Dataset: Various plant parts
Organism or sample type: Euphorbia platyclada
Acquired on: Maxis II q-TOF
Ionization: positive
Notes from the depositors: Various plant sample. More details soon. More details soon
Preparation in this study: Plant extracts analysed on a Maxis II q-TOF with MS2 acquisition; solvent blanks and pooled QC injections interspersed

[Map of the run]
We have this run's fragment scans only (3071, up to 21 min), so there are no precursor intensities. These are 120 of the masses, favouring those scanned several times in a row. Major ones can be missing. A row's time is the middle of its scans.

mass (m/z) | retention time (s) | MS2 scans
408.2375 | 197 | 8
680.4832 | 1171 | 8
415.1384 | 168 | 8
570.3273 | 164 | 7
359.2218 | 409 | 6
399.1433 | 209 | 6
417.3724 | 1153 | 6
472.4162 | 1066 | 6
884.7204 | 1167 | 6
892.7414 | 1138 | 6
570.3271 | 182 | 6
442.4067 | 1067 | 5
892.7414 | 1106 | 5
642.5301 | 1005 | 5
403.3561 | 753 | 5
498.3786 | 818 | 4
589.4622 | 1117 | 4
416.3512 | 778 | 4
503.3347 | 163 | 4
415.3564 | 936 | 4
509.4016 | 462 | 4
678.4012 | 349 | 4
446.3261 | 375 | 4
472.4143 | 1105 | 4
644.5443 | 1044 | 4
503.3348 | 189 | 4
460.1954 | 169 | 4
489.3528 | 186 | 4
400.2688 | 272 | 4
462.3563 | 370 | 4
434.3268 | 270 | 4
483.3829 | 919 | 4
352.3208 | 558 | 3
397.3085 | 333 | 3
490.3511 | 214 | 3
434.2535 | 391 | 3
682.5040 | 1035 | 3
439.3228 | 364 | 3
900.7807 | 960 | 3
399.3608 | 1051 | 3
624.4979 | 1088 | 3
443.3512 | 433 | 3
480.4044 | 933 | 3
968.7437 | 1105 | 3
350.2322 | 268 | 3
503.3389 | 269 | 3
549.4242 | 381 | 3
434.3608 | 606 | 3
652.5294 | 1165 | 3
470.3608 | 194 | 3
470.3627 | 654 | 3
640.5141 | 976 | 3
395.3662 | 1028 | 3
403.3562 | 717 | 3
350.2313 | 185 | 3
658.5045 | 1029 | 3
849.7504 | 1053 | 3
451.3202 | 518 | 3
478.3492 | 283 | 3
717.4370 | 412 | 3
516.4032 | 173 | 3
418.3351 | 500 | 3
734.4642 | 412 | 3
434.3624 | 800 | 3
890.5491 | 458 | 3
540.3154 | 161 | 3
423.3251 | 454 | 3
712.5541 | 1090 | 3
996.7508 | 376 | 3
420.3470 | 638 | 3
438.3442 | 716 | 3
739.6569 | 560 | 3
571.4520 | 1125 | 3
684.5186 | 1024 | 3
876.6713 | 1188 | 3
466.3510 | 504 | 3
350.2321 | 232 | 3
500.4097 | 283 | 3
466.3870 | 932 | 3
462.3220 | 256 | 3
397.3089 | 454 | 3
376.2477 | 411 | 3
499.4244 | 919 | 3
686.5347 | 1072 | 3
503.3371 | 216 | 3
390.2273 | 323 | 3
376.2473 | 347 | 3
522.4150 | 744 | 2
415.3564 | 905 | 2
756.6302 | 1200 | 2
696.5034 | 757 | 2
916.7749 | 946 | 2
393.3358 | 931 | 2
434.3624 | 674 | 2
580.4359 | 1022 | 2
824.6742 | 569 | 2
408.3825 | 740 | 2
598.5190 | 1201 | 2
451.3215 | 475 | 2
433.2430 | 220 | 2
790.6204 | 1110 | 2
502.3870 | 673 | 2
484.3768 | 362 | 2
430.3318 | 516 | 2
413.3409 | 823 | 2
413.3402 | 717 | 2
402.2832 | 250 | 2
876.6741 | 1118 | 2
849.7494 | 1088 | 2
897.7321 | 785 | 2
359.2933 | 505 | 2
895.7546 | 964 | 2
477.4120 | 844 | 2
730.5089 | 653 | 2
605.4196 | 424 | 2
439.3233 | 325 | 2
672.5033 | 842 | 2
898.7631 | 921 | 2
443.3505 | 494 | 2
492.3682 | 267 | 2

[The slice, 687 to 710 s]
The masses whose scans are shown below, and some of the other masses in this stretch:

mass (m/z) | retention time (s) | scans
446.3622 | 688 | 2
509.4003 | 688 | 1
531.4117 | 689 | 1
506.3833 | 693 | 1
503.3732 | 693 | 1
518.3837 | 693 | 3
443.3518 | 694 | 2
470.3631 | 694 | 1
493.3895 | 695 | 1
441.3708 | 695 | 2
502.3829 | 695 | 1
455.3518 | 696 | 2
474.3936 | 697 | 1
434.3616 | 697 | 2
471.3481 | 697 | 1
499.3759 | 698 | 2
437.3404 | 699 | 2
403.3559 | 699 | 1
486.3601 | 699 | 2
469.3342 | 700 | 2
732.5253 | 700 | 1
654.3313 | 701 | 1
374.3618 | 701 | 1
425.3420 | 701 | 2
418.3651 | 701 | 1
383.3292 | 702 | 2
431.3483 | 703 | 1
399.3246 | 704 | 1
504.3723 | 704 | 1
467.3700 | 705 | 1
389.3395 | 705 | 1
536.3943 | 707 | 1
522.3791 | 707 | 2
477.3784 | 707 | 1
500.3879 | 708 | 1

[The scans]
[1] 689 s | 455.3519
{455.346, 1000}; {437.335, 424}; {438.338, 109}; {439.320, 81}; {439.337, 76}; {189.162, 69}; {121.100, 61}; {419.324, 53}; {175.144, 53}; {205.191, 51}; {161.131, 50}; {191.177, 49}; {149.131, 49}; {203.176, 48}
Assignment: Ion formula C30H47O3+; adduct and structure open. This scan alone may not settle the call.
Chance of each structure for C30H46O3 [M+H]+: 0.18 Betulonic acid, C=C(C)C1CCC2(C(=O)O)CCC3(C)C(CCC4C5(C)CCC(=O)C(C)(C)C5CCC43C)C12; 0.82 other
Peaks: m/z 437.335 C30H45O2+; m/z 439.320 C29H43O3+; m/z 455.346 C30H47O3+ precursor

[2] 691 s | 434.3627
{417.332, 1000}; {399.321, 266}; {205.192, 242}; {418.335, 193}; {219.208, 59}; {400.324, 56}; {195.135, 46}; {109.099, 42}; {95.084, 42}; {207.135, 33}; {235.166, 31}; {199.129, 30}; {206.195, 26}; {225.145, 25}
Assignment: Likely formula C27H44O3 ([M+NH4]+, ion C27H48NO3+).
Peaks: m/z 95.084 C7H11+; m/z 109.099 C8H13+; m/z 219.208 C16H27+; m/z 399.321 C27H43O2+; m/z 417.332 C27H45O3+

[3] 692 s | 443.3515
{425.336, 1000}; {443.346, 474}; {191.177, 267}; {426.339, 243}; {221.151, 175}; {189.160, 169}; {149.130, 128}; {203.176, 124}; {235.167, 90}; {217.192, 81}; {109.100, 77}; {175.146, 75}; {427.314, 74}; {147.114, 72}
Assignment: Ion formula C29H47O3+; adduct and structure open.
Peaks: m/z 109.100 C8H13+; m/z 175.146 C13H19+; m/z 221.151 C14H21O2+; m/z 235.167 C15H23O2+; m/z 425.336 C29H45O2+

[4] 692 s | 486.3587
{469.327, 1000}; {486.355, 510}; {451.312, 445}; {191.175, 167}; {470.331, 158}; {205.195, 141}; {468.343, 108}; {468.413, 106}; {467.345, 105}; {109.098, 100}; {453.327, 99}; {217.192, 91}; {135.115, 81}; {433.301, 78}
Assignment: Likely formula C30H44O4 ([M+NH4]+, ion C30H48NO4+). This scan alone may not settle the call.
Peaks: m/z 135.115 C10H15+; m/z 468.343 C30H46NO3+; m/z 469.327 C30H45O4+; m/z 486.355 C30H48NO4+ precursor

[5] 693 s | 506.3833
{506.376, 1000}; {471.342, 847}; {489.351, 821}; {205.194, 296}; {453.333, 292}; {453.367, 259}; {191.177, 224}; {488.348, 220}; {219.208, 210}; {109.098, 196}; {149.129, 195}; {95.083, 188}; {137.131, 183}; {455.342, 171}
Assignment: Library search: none. No formula scored well. Losses from the precursor: H2O + NH3 to 471.342.

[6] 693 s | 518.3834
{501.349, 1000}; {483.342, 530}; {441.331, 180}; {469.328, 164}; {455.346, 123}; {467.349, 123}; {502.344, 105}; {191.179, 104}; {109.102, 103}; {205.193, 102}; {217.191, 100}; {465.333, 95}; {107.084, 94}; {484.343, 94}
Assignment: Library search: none. No formula scored well. Losses from the precursor: H2O + NH3 to 483.342. Fragments with one fitting formula: 109.102 C8H13+.

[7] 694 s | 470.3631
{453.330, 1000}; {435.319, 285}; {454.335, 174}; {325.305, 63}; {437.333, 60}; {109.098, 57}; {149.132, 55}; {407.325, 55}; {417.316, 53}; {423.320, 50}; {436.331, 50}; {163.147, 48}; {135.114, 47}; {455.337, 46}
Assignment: Tentative composition C30H48NO3+. Another ion of the same compound would help confirm this.

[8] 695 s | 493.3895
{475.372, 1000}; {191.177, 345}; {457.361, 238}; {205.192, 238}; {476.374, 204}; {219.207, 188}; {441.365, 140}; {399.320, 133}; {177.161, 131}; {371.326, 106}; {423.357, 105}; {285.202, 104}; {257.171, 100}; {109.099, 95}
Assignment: Tentative composition C30H53O5+. Another ion of the same compound would help confirm this.
Peaks: m/z 109.099 C8H13+; m/z 371.326 C26H43O+; m/z 457.361 C30H49O3+; m/z 475.372 C30H51O4+

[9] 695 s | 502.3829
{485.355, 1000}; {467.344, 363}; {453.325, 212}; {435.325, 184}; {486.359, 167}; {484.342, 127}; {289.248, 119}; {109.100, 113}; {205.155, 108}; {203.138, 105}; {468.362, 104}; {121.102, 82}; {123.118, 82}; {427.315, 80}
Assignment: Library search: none. No formula scored well. Losses from the precursor: NH3 to 485.355, H2O + NH3 to 467.344. Fragments with one fitting formula: 123.118 C9H15+.

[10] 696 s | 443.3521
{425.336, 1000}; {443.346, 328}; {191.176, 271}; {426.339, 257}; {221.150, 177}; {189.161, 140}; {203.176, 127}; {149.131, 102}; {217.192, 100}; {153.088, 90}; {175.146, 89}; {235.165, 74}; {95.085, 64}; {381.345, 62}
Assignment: Ion formula C29H47O3+; adduct and structure open.
Peaks: m/z 95.085 C7H11+; m/z 175.146 C13H19+; m/z 425.336 C29H45O2+; m/z 443.346 C29H47O3+ precursor

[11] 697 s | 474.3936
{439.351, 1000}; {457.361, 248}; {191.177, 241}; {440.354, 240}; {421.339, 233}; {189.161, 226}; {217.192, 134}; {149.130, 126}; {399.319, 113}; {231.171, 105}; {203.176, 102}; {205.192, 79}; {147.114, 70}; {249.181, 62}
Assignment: Likely formula C30H48O3 ([M+NH4]+, ion C30H52NO3+). This scan alone may not settle the call.
Peaks: m/z 439.351 C30H47O2+; m/z 457.361 C30H49O3+

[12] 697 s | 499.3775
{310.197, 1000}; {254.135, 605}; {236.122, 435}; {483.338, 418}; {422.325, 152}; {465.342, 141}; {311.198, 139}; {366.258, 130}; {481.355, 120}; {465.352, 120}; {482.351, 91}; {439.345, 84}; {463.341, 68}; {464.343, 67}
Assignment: Tentative composition C32H51O4+. This scan alone may not settle the call. Some main peaks are unassigned, so the spectrum may be mixed.

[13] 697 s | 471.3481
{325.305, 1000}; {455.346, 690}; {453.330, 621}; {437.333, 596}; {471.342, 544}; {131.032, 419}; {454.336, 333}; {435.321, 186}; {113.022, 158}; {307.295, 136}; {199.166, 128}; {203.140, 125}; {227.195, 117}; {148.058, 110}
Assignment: Tentative composition C30H47O4+. This scan alone may not settle the call. Some main peaks are unassigned, so the spectrum may be mixed.

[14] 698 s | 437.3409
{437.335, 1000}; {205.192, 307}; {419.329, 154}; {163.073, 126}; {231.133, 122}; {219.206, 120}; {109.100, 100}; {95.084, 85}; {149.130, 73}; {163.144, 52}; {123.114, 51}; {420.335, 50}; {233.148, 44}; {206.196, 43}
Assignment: Ion formula C30H45O2+; adduct and structure open. This scan alone may not settle the call.

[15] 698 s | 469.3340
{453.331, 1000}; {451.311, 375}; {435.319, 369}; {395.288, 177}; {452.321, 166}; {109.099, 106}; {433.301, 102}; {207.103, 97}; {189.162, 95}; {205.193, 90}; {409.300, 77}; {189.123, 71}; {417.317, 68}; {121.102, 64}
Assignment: Ion formula C30H45O4+; adduct and structure open. Some main peaks are unassigned, so the spectrum may be mixed.

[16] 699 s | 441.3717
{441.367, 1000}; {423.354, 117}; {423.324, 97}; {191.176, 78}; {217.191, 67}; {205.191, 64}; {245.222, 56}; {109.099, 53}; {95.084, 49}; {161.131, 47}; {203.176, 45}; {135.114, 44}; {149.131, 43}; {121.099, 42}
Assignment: Ion formula C30H49O2+; adduct and structure open. This scan alone may not settle the call.

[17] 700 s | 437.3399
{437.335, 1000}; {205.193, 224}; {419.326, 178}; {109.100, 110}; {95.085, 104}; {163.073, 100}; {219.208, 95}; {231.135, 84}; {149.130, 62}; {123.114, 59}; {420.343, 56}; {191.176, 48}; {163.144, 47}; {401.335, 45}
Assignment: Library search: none. Formula candidates: C25H45N2O4+, score 0.31; C28H46NaO2+, score 0.13. Losses from the precursor: H2O to 419.326.

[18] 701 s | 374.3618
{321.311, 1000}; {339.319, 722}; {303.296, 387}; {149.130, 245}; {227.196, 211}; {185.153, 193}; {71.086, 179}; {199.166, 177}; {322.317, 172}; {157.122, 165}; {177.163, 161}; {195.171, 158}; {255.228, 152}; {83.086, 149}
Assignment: Tentative composition C22H48NO3+. Another ion of the same compound would help confirm this. Some main peaks are unassigned, so the spectrum may be mixed.

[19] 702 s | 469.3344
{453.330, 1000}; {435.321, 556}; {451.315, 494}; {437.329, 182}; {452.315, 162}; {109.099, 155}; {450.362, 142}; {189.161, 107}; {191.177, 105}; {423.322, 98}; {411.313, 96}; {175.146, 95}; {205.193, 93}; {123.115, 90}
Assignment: Ion formula C30H45O4+; adduct and structure open.

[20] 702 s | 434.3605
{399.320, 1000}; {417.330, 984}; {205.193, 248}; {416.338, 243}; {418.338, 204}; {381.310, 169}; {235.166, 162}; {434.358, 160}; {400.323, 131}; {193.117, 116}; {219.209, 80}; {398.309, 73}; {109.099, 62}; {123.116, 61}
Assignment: Tentative composition C27H48NO3+. Another ion of the same compound would help confirm this.

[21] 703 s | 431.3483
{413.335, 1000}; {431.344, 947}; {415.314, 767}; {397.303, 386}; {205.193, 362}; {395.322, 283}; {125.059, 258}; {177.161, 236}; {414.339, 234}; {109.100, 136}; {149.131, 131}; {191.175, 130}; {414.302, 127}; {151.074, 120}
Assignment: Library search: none. Formula candidates: C23H47N2O5+, score 0.82; C26H48NaO3+, score 0.12. If right, neutral C23H46N2O5, [M+H]+. Under C23H47N2O5+: peaks explained: 415.314 C22H43N2O5+, 413.335 C23H45N2O4+, 397.303 C22H41N2O4+, 395.322 C23H43N2O3+, 151.074 C9H11O2+, 125.059 C7H9O2+, 109.100 C8H13+. Losses from the precursor: H2O to 413.335.

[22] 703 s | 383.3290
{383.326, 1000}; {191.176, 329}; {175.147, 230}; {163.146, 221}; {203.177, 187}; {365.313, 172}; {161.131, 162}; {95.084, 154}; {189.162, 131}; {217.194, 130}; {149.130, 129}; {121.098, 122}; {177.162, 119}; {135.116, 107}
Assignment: Ion formula C27H43O+; adduct and structure open.
Peaks: m/z 95.084 C7H11+; m/z 135.116 C10H15+; m/z 163.146 C12H19+; m/z 175.147 C13H19+; m/z 383.326 C27H43O+ precursor

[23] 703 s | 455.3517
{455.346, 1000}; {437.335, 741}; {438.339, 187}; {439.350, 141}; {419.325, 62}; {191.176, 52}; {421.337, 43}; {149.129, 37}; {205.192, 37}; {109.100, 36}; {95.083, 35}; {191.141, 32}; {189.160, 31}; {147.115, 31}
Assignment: Ion formula C30H47O3+; adduct and structure open. This scan alone may not settle the call.

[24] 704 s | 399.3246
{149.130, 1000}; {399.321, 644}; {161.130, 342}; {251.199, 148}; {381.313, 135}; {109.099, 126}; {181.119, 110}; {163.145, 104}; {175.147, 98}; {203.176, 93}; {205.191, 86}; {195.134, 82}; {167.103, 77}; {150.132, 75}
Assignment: Tentative composition C27H43O2+. This scan alone may not settle the call.
Peaks: m/z 109.099 C8H13+; m/z 175.147 C13H19+; m/z 251.199 C16H27O2+; m/z 381.313 C27H41O+; m/z 399.321 C27H43O2+ precursor

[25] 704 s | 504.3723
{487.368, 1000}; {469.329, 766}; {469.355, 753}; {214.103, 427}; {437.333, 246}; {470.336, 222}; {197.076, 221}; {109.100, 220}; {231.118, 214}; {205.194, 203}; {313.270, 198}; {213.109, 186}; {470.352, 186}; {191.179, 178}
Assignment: Tentative composition C30H50NO5+. This scan alone may not settle the call.
Peaks: m/z 109.100 C8H13+; m/z 231.118 C18H15+; m/z 313.270 C19H37O3+; m/z 469.329 C30H45O4+

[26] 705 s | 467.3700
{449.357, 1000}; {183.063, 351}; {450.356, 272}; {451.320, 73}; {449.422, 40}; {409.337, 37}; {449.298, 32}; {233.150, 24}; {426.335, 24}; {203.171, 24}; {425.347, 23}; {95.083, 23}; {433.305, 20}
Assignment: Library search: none. Formula candidates: C26H52NaO5+, score 0.11. Losses from the precursor: H2O to 449.357.

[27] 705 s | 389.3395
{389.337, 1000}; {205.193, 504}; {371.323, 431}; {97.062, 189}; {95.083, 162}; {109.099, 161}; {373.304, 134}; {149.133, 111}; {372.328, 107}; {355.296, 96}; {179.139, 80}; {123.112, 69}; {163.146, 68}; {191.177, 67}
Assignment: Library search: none. No formula scored well.

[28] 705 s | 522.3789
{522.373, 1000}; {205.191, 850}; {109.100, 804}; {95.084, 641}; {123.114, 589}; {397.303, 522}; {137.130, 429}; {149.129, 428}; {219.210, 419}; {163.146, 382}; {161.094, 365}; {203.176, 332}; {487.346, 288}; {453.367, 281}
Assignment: Likely formula C30H48O6 ([M+NH4]+, ion C30H52NO6+). Some main peaks are unassigned, so the spectrum may be mixed.

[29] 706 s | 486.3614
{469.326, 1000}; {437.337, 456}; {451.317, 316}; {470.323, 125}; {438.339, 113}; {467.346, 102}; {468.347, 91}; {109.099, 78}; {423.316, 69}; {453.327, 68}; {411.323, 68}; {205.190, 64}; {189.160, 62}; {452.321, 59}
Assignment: Likely formula C30H44O4 ([M+NH4]+, ion C30H48NO4+). This scan alone may not settle the call.
Peaks: m/z 411.323 C28H43O2+; m/z 451.317 C30H43O3+; m/z 468.347 C30H46NO3+; m/z 469.326 C30H45O4+; m/z 470.323 C29H44NO4+

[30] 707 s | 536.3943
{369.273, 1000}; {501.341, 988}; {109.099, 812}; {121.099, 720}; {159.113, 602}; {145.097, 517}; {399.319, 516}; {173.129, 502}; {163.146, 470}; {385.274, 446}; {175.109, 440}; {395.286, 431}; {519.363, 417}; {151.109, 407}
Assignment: Tentative composition C31H54NO6+. Another ion of the same compound would help confirm this. Some main peaks are unassigned, so the spectrum may be mixed.

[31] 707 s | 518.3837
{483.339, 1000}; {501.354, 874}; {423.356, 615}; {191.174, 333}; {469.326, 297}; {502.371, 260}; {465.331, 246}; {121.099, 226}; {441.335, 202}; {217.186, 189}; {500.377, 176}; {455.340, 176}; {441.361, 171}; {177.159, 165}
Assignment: Tentative composition C31H52NO5+.
Peaks: m/z 423.356 C30H47O+; m/z 441.335 C29H45O3+; m/z 465.331 C31H45O3+; m/z 469.326 C30H45O4+; m/z 500.377 C31H50NO4+; m/z 501.354 C31H49O5+

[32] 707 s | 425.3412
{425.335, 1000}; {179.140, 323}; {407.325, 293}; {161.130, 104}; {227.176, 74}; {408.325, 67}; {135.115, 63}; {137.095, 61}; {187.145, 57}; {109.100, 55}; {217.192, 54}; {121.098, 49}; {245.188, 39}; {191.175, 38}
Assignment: Ion formula C29H45O2+; adduct and structure open. This scan alone may not settle the call.

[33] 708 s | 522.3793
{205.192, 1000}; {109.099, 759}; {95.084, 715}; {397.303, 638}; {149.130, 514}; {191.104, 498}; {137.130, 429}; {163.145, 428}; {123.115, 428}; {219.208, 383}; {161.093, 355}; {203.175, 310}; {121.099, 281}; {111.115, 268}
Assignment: Tentative composition C30H52NO6+. This scan alone may not settle the call. Some main peaks are unassigned, so the spectrum may be mixed.

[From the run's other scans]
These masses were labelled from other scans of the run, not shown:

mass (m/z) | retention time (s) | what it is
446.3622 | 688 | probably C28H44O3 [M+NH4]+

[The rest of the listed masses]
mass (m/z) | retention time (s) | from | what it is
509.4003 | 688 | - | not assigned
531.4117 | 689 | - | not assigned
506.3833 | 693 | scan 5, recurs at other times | not assigned (perhaps background, or a peak's tail)
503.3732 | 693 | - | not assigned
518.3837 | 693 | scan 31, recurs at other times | tentatively C31H52NO5+ (perhaps background, or a peak's tail)
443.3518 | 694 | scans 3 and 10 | C29H47O3+
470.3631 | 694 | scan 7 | tentatively C30H48NO3+
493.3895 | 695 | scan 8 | tentatively C30H53O5+
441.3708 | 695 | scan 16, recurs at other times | probably C30H49O2+ (perhaps background, or a peak's tail)
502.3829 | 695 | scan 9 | not assigned
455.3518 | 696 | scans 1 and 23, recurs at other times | probably C30H47O3+ (perhaps background, or a peak's tail)
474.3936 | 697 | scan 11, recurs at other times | probably C30H48O3 [M+NH4]+ (perhaps background, or a peak's tail)
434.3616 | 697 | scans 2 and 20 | probably C27H44O3 [M+NH4]+
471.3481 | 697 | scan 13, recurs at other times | tentatively C30H47O4+ (the spectrum may be mixed) (perhaps background, or a peak's tail)
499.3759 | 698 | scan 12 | tentatively C32H51O4+ (the spectrum may be mixed)
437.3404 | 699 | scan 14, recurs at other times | probably C30H45O2+ (perhaps background, or a peak's tail)
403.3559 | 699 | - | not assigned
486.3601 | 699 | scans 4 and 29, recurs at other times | probably C30H44O4 [M+NH4]+ (perhaps background, or a peak's tail)
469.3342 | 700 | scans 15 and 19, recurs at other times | probably C30H45O4+ (the spectrum may be mixed) (perhaps background, or a peak's tail)
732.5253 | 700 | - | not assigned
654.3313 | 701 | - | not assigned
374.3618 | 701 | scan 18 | tentatively C22H48NO3+ (the spectrum may be mixed)
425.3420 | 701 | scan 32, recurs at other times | probably C29H45O2+ (perhaps background, or a peak's tail)
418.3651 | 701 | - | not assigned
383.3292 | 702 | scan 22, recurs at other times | C27H43O+ (perhaps background, or a peak's tail)
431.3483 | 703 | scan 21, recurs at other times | not assigned (perhaps background, or a peak's tail)
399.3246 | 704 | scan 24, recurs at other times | tentatively C27H43O2+ (perhaps background, or a peak's tail)
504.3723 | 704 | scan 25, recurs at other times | tentatively C30H50NO5+ (perhaps background, or a peak's tail)
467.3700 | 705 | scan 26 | not assigned
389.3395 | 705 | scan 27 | not assigned
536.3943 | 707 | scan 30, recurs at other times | tentatively C31H54NO6+ (the spectrum may be mixed) (perhaps background, or a peak's tail)
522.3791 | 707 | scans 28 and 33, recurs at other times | probably C30H48O6 [M+NH4]+ (the spectrum may be mixed) (perhaps background, or a peak's tail)
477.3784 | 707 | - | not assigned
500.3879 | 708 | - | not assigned